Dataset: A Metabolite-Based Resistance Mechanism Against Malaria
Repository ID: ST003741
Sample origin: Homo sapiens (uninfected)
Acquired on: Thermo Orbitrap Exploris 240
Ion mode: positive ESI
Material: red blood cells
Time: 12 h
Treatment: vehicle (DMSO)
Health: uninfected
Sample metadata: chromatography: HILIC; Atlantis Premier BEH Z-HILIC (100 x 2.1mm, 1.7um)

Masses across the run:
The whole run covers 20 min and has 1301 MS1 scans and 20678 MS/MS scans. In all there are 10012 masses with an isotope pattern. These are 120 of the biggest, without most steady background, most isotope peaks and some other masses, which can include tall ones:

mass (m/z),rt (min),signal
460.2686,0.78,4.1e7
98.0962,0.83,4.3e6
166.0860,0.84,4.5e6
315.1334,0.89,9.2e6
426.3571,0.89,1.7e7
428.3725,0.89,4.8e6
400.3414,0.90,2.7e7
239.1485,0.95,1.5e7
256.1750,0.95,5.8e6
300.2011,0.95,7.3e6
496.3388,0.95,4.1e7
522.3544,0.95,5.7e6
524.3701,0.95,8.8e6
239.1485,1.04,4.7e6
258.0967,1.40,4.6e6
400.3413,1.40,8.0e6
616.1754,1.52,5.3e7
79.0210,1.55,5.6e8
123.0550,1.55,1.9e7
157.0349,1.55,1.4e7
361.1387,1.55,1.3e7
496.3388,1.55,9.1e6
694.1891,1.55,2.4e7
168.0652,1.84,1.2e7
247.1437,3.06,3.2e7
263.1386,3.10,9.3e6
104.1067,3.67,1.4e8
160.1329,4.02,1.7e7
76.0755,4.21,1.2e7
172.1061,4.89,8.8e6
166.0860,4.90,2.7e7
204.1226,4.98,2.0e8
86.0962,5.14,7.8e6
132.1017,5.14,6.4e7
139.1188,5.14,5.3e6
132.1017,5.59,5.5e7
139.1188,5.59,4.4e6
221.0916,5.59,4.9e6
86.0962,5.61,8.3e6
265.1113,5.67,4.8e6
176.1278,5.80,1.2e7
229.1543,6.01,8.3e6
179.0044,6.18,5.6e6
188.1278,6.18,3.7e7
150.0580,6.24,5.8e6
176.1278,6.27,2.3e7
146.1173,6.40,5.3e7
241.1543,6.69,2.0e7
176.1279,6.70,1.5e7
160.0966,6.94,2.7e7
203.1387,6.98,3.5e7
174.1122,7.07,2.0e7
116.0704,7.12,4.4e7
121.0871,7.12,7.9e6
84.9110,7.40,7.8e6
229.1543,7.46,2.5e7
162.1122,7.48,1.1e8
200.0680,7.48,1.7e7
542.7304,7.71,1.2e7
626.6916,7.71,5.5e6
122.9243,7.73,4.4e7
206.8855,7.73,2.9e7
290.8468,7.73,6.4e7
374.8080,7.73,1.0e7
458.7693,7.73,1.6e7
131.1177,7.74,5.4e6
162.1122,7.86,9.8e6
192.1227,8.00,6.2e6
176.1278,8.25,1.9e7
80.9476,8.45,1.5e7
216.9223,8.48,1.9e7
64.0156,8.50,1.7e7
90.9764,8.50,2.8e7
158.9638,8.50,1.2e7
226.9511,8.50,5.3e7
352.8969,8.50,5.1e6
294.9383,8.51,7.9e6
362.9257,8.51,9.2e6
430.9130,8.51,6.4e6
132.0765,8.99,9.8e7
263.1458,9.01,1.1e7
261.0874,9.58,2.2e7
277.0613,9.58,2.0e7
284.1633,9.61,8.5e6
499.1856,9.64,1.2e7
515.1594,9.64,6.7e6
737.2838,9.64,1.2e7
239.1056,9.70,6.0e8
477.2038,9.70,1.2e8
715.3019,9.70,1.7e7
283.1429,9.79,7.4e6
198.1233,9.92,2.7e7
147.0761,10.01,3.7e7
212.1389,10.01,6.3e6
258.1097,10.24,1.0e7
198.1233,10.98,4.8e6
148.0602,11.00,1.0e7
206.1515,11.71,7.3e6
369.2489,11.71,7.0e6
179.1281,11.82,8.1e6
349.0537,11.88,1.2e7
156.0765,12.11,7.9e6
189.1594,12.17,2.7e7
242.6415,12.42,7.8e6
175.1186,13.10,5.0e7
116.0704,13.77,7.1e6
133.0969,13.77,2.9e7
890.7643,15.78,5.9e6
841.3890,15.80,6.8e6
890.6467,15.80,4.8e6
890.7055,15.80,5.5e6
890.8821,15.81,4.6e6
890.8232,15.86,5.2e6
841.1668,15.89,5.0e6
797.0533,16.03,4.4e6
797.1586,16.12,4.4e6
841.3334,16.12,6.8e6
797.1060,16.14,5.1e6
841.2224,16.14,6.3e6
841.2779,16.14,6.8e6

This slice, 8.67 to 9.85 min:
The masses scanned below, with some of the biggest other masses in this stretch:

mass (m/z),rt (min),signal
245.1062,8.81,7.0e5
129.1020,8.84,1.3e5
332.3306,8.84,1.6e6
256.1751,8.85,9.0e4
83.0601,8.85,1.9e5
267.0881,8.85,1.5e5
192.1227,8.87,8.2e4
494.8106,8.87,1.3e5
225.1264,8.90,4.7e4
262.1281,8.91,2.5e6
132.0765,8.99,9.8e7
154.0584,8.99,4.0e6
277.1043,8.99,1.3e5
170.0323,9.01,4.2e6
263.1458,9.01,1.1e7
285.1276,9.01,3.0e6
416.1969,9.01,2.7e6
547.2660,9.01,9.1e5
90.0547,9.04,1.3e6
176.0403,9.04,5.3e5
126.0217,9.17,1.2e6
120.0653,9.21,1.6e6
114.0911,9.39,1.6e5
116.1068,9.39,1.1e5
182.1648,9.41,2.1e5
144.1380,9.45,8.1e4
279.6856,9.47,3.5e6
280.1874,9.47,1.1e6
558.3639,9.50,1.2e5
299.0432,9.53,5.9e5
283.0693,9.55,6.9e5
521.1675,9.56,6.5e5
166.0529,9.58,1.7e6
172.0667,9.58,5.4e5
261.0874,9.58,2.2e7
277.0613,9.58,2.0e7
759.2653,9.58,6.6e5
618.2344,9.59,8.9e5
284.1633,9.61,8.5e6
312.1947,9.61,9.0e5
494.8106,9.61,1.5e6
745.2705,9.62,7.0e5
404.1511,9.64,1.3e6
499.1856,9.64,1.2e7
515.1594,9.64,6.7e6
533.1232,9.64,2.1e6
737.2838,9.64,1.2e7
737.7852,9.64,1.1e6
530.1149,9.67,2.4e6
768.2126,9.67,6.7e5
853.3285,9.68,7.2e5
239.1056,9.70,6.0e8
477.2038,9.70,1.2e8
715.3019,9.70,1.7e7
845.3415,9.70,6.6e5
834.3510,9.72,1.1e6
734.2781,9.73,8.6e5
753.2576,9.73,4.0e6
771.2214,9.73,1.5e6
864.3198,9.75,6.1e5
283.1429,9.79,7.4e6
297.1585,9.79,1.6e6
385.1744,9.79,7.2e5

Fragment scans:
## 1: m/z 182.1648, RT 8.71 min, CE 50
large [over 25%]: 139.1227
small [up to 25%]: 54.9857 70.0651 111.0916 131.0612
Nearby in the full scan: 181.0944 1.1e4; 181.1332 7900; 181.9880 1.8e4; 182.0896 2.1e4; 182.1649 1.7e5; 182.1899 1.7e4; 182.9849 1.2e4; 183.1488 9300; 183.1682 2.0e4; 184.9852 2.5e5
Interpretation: Likely formula C10H19N3 ([M+H]+, ion C10H20N3+).
Peak assignments:
- m/z 70.0651 C4H8N+
- m/z 111.0916 C6H11N2+
- m/z 139.1227 C8H15N2+

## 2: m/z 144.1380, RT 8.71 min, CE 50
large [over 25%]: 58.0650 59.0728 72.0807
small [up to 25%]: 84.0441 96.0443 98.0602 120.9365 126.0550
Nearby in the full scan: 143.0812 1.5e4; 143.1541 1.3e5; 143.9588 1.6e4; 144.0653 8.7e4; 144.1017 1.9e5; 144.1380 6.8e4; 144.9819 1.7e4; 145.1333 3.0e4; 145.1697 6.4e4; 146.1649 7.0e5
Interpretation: Ion formula C8H18NO+; adduct and structure open.
Peak assignments:
- m/z 58.0650 C3H8N+
- m/z 72.0807 C4H10N+
Structure candidates for C8H18NO [M]+, most likely first:
- Butyro-betaine, CCCC(=O)C[N+](C)(C)C 7%
- CC(=O)C(C)C[N+](C)(C)C (in silico) 3%
- CCC(=O)C(C)[N+](C)(C)C (in silico) 3%
- other 87%

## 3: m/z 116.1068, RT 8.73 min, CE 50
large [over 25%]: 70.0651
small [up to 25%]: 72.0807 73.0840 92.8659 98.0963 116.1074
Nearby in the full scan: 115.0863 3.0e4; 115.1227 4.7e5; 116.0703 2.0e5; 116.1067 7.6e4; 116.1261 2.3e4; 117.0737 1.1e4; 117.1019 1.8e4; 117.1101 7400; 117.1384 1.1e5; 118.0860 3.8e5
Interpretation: Ion formula C6H14NO+; adduct and structure open.
Peak assignments:
- m/z 70.0651 C4H8N+
- m/z 72.0807 C4H10N+
- m/z 98.0963 C6H12N+
- m/z 116.1074 C6H14NO+ precursor

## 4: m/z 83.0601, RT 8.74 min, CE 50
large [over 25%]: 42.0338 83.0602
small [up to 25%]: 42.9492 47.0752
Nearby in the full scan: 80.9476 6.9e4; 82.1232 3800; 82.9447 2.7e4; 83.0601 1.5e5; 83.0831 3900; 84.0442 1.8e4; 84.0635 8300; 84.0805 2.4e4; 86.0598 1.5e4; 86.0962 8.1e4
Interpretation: Ion formula C4H7N2+; adduct and structure open.
Peak assignments:
- m/z 42.0338 C2H4N+
- m/z 83.0602 C4H7N2+ precursor

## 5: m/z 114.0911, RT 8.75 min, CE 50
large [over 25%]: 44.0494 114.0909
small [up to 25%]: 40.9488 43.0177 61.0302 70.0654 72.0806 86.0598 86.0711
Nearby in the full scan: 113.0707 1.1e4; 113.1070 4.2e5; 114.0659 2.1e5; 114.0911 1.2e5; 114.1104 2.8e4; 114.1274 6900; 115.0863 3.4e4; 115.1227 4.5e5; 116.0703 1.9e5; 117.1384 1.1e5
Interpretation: Ion formula C6H12NO+; adduct and structure open.
Peak assignments:
- m/z 43.0177 C2H3O+
- m/z 44.0494 C2H6N+
- m/z 70.0654 C4H8N+
- m/z 72.0806 C4H10N+
- m/z 86.0598 C4H8NO+
- m/z 114.0909 C6H12NO+ precursor

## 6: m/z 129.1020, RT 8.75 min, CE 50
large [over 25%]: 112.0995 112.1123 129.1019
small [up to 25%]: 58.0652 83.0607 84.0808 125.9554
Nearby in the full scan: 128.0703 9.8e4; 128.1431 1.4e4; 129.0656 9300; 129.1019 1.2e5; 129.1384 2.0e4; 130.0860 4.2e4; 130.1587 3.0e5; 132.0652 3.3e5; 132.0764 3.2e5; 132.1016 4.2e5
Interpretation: Ion formula C6H13N2O+; adduct and structure open.
Peak assignments:
- m/z 58.0652 C3H8N+
- m/z 83.0607 C4H7N2+
- m/z 84.0808 C5H10N+
- m/z 129.1019 C6H13N2O+ precursor
Structure candidates for C6H12N2O [M+H]+, most likely first:
- 1-oxido-4-aza-1-azoniabicyclo[2.2.2]octane, [O-][N+]12CCN(CC1)CC2 22%
- 6-hydroxy-1,6-diazabicyclo[3.2.1]octane, ON1CN2CCCC1C2 4%
- other 74%

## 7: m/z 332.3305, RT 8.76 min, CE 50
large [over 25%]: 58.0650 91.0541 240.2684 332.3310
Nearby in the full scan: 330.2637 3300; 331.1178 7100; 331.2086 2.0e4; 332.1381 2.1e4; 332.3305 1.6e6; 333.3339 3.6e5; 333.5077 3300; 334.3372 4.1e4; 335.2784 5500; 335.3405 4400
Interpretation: Ion formula C23H42N+; adduct and structure open. Class: Benzene and substituted derivatives.
Peak assignments:
- m/z 58.0650 C3H8N+
- m/z 91.0541 C7H7+
- m/z 240.2684 C16H34N+
- m/z 332.3310 C23H42N+ precursor

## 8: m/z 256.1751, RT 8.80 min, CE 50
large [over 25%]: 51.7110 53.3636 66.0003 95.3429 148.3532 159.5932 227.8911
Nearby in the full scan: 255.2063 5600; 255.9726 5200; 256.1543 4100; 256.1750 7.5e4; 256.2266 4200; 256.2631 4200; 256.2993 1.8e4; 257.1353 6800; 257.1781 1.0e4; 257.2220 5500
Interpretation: Ion formula C10H26NO6+; adduct and structure open. This ion alone may not settle the call. Some main peaks are unassigned, so the spectrum may be mixed.

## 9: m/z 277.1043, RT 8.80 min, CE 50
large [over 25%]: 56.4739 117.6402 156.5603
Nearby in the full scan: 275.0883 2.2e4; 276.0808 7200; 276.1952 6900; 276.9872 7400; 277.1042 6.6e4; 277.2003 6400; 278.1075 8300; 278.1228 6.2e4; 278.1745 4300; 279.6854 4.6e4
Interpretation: Ion formula probably C10H22KO6+. This ion alone may not settle the call. Some main peaks are unassigned, so the spectrum may be mixed.

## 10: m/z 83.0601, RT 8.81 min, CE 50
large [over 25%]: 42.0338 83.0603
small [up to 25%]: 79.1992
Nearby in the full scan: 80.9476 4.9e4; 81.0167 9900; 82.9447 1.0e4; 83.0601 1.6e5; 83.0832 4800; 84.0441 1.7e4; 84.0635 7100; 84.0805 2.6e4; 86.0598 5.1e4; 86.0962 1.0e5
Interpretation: Ion formula C4H7N2+; adduct and structure open. This scan alone may not settle the call.
Peak assignments:
- m/z 42.0338 C2H4N+
- m/z 83.0603 C4H7N2+ precursor

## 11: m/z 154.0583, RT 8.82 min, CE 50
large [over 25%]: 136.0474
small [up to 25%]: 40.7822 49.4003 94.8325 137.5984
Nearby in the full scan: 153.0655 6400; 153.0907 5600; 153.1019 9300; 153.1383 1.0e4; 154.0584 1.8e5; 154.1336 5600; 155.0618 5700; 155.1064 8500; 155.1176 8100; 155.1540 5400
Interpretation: Ion formula C4H9N3NaO2+; adduct and structure open. This scan alone may not settle the call.
Peak assignments:
- m/z 136.0474 C4H7N3NaO+
Structure candidates for C4H9N3O2 [M+Na]+, most likely first:
- Creatine, CN(CC(=O)O)C(=N)N 14%
- 3-Guanidinopropionic acid, NC(N)=NCCC(=O)O 4%
- other 82%

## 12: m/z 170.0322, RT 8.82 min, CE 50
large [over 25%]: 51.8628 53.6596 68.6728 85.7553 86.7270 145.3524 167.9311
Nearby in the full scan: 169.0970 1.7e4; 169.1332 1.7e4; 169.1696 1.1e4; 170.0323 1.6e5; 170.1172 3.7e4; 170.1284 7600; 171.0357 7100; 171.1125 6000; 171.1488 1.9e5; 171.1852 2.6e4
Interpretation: Comes out with scan 11, and the two masses fit one molecule, C4H9N3O2, as [M+Na]+ there and [M+K]+ here. That would make the ion C4H9KN3O2+.

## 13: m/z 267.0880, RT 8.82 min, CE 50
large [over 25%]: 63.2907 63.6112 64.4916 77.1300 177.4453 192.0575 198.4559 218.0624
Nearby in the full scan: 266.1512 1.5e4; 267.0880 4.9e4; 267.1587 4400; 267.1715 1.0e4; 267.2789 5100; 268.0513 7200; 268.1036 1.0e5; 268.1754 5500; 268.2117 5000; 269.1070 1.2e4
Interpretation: Ion formula C9H16N4NaO2S+; adduct and structure open. This ion alone may not settle the call. Some main peaks are unassigned, so the spectrum may be mixed.

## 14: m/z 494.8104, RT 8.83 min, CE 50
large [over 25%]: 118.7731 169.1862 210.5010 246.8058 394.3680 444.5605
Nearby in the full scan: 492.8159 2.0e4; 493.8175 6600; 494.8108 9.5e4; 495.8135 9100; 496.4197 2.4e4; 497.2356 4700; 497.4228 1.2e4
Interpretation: Reads as inorganic or metal-containing ion. This scan alone may not settle the call.

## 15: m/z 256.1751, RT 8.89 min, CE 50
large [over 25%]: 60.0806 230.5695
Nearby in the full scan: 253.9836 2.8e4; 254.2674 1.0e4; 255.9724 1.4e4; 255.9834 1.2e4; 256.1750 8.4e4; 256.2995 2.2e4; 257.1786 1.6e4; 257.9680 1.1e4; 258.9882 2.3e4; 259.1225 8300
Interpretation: Ion formula C10H26NO6+; adduct and structure open. This ion alone may not settle the call.

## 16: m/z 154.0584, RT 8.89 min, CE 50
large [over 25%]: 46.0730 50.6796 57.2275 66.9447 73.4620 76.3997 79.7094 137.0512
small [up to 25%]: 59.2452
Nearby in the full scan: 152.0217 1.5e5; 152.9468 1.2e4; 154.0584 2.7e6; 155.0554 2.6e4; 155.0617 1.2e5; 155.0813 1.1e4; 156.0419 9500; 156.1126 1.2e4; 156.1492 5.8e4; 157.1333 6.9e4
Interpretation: Ion formula C4H9N3NaO2+; adduct and structure open. This ion alone may not settle the call. Some main peaks are unassigned, so the spectrum may be mixed.

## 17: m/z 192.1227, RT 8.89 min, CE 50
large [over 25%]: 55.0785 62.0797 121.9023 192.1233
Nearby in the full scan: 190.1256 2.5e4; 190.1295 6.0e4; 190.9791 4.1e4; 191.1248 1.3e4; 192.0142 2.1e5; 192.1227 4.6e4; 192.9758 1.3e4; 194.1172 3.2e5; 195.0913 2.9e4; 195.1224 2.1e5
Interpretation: Ion formula probably C8H18NO4+. Some main peaks are unassigned, so the spectrum may be mixed. The spectrum may be mixed.

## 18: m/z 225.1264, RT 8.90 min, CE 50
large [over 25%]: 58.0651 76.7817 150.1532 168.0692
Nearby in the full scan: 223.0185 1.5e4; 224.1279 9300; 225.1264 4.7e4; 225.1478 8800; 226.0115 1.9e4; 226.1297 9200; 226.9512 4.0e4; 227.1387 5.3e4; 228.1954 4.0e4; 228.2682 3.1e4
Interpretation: Ion formula probably C8H21N2O3S+.
Peak assignments:
- m/z 58.0651 C3H8N+
- m/z 168.0692 C5H14NO3S+

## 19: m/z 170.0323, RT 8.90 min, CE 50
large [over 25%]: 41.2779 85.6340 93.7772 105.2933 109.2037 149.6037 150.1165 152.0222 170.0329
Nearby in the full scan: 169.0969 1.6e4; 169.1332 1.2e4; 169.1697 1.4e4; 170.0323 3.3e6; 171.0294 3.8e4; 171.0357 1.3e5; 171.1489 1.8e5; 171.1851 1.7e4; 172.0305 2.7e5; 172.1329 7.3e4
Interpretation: Comes out with scan 11, and the two masses fit one molecule, C4H9N3O2, as [M+Na]+ there and [M+K]+ here. That would make the ion C4H9KN3O2+.

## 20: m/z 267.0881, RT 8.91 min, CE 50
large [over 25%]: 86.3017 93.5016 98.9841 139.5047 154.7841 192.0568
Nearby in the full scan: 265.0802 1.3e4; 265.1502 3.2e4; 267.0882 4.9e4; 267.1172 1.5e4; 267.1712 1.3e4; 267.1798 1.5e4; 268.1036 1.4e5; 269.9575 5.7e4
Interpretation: Ion formula C9H16N4NaO2S+; adduct and structure open. This ion alone may not settle the call. Some main peaks are unassigned, so the spectrum may be mixed.

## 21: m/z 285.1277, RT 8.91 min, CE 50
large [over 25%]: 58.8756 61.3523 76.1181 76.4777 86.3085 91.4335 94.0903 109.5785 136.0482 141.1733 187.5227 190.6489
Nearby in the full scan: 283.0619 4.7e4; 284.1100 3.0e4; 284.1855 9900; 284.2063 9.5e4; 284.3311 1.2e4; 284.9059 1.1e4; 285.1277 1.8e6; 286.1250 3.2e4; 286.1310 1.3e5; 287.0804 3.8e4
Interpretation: Ion formula C8H18N6NaO4+; adduct and structure open. This ion alone may not settle the call. Some main peaks are unassigned, so the spectrum may be mixed.

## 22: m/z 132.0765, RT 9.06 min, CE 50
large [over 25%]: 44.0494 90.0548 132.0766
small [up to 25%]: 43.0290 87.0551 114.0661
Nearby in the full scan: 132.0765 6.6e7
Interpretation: This mass peaks at the same time as that of scan 11, and the two masses fit one molecule, C4H9N3O2, as [M+Na]+ there and [M+H]+ here. [M+H]+ of Creatine (C4H9N3O2); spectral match. CN(CC(=O)O)C(=N)N.
Peak assignments:
- m/z 44.0494 C2H6N+
- m/z 87.0551 C3H7N2O+
- m/z 90.0548 C3H8NO2+
- m/z 114.0661 C4H8N3O+
- m/z 132.0766 C4H10N3O2+ precursor

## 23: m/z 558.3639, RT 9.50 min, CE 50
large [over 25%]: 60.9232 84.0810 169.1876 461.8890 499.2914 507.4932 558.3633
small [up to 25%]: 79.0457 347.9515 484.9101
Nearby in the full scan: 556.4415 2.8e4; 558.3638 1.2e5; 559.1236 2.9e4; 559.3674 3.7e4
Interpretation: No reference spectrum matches. No confident formula. Precursor loses C3H9N to 499.2914. Small ions: 84.0810 C5H10N+.

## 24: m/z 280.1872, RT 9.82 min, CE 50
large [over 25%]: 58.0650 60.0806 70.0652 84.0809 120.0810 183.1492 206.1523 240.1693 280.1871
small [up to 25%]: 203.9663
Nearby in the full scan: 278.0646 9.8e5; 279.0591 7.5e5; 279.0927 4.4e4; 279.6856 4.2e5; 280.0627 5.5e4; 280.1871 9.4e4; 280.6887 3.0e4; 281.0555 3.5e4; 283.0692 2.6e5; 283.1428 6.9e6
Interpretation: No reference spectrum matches. No confident formula. Small ions: 84.0809 C5H10N+, 70.0652 C4H8N+, 60.0806 C3H10N+, 58.0650 C3H8N+.

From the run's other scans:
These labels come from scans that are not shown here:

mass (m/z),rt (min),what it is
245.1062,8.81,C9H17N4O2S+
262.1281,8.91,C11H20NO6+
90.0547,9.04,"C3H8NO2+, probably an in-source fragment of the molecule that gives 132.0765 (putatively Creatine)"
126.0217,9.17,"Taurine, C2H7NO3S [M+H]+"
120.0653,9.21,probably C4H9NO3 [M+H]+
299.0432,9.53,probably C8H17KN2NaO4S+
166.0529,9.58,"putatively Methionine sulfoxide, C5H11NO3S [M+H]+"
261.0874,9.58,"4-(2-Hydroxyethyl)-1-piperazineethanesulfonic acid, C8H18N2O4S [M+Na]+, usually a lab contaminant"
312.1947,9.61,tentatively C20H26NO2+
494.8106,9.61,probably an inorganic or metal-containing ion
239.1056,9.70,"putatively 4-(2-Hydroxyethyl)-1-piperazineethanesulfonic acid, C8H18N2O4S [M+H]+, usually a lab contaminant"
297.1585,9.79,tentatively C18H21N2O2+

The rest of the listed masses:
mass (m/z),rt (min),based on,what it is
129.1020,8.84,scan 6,C6H13N2O+
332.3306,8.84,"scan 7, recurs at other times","C23H42N+ (perhaps background, or a peak's tail)"
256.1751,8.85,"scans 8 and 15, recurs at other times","probably C10H26NO6+ (the spectrum may be mixed) (perhaps background, or a peak's tail)"
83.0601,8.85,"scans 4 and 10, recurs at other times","C4H7N2+ (perhaps background, or a peak's tail)"
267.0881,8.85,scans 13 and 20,probably C9H16N4NaO2S+ (the spectrum may be mixed)
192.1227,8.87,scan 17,tentatively C8H18NO4+ (the spectrum may be mixed)
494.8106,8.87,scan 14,probably an inorganic or metal-containing ion
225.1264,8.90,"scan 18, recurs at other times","tentatively C8H21N2O3S+ (perhaps background, or a peak's tail)"
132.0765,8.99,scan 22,"putatively Creatine, C4H9N3O2 [M+H]+"
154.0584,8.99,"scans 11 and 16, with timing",probably [M+Na]+ of the molecule that gives 132.0765 (putatively Creatine)
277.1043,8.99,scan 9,tentatively C10H22KO6+ (the spectrum may be mixed)
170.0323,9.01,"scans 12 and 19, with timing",probably [M+K]+ of the molecule that gives 132.0765 (putatively Creatine)
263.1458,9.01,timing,probably [2M+H]+ of the molecule that gives 132.0765 (putatively Creatine)
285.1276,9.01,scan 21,"probably C8H18N6NaO4+ (the spectrum may be mixed), which with 547.2660 fits [M+Na]+ of C8H18N6O4"
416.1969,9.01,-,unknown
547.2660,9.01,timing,probably [2M+Na]+ of the molecule that gives 285.1276 (C8H18N6O4)
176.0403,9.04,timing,probably [M+2Na-H]+ of the molecule that gives 132.0765 (putatively Creatine)
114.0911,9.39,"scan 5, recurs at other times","C6H12NO+ (perhaps background, or a peak's tail)"
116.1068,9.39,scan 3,C6H14NO+
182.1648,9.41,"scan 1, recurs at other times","probably C10H19N3 [M+H]+ (perhaps background, or a peak's tail)"
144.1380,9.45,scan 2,C8H18NO+
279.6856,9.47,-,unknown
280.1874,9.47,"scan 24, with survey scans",probably an isotope peak of 279.6856
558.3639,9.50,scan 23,unknown
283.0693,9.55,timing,"probably [M+2Na-H]+ of the molecule that gives 261.0874 (C8H18N2O4S), usually a lab contaminant"
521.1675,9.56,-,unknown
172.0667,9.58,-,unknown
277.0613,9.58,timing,"probably [M+K]+ of the molecule that gives 261.0874 (C8H18N2O4S), usually a lab contaminant"
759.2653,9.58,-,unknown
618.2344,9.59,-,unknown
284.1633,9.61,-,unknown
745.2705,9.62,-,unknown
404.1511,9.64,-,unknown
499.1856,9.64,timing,"probably [2M+Na]+ of the molecule that gives 261.0874 (C8H18N2O4S), usually a lab contaminant"
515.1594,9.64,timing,"probably [2M+K]+ of the molecule that gives 261.0874 (C8H18N2O4S), usually a lab contaminant"
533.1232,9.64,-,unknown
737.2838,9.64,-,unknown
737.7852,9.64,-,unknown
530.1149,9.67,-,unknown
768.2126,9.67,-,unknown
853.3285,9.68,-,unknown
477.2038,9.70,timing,"probably [2M+H]+ of the molecule that gives 239.1056 (C8H18N2O4S), usually a lab contaminant"
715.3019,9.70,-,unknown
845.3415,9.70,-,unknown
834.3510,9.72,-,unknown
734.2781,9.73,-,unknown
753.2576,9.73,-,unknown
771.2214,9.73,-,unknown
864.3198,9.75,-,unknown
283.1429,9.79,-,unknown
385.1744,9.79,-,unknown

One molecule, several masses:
- At 8.99 min, 6 masses probably come from one molecule, putatively Creatine (C4H9N3O2): 132.0765 [M+H]+, 154.0584 [M+Na]+, 170.0323 [M+K]+, 176.0403 [M+2Na-H]+, 263.1458 [2M+H]+ and 90.0547 fragment.
- At 9.01 min, 2 masses probably come from one molecule, C8H18N6O4: 285.1276 [M+Na]+ and 547.2660 [2M+Na]+.
- At 9.58 min, 5 masses probably come from one molecule, 4-(2-Hydroxyethyl)-1-piperazineethanesulfonic acid (C8H18N2O4S), usually a lab contaminant: 261.0874 [M+Na]+, 277.0613 [M+K]+, 283.0693 [M+2Na-H]+, 499.1856 [2M+Na]+ and 515.1594 [2M+K]+.
- At 9.70 min, 2 masses probably come from one molecule, putatively 4-(2-Hydroxyethyl)-1-piperazineethanesulfonic acid (C8H18N2O4S), usually a lab contaminant: 239.1056 [M+H]+ and 477.2038 [2M+H]+.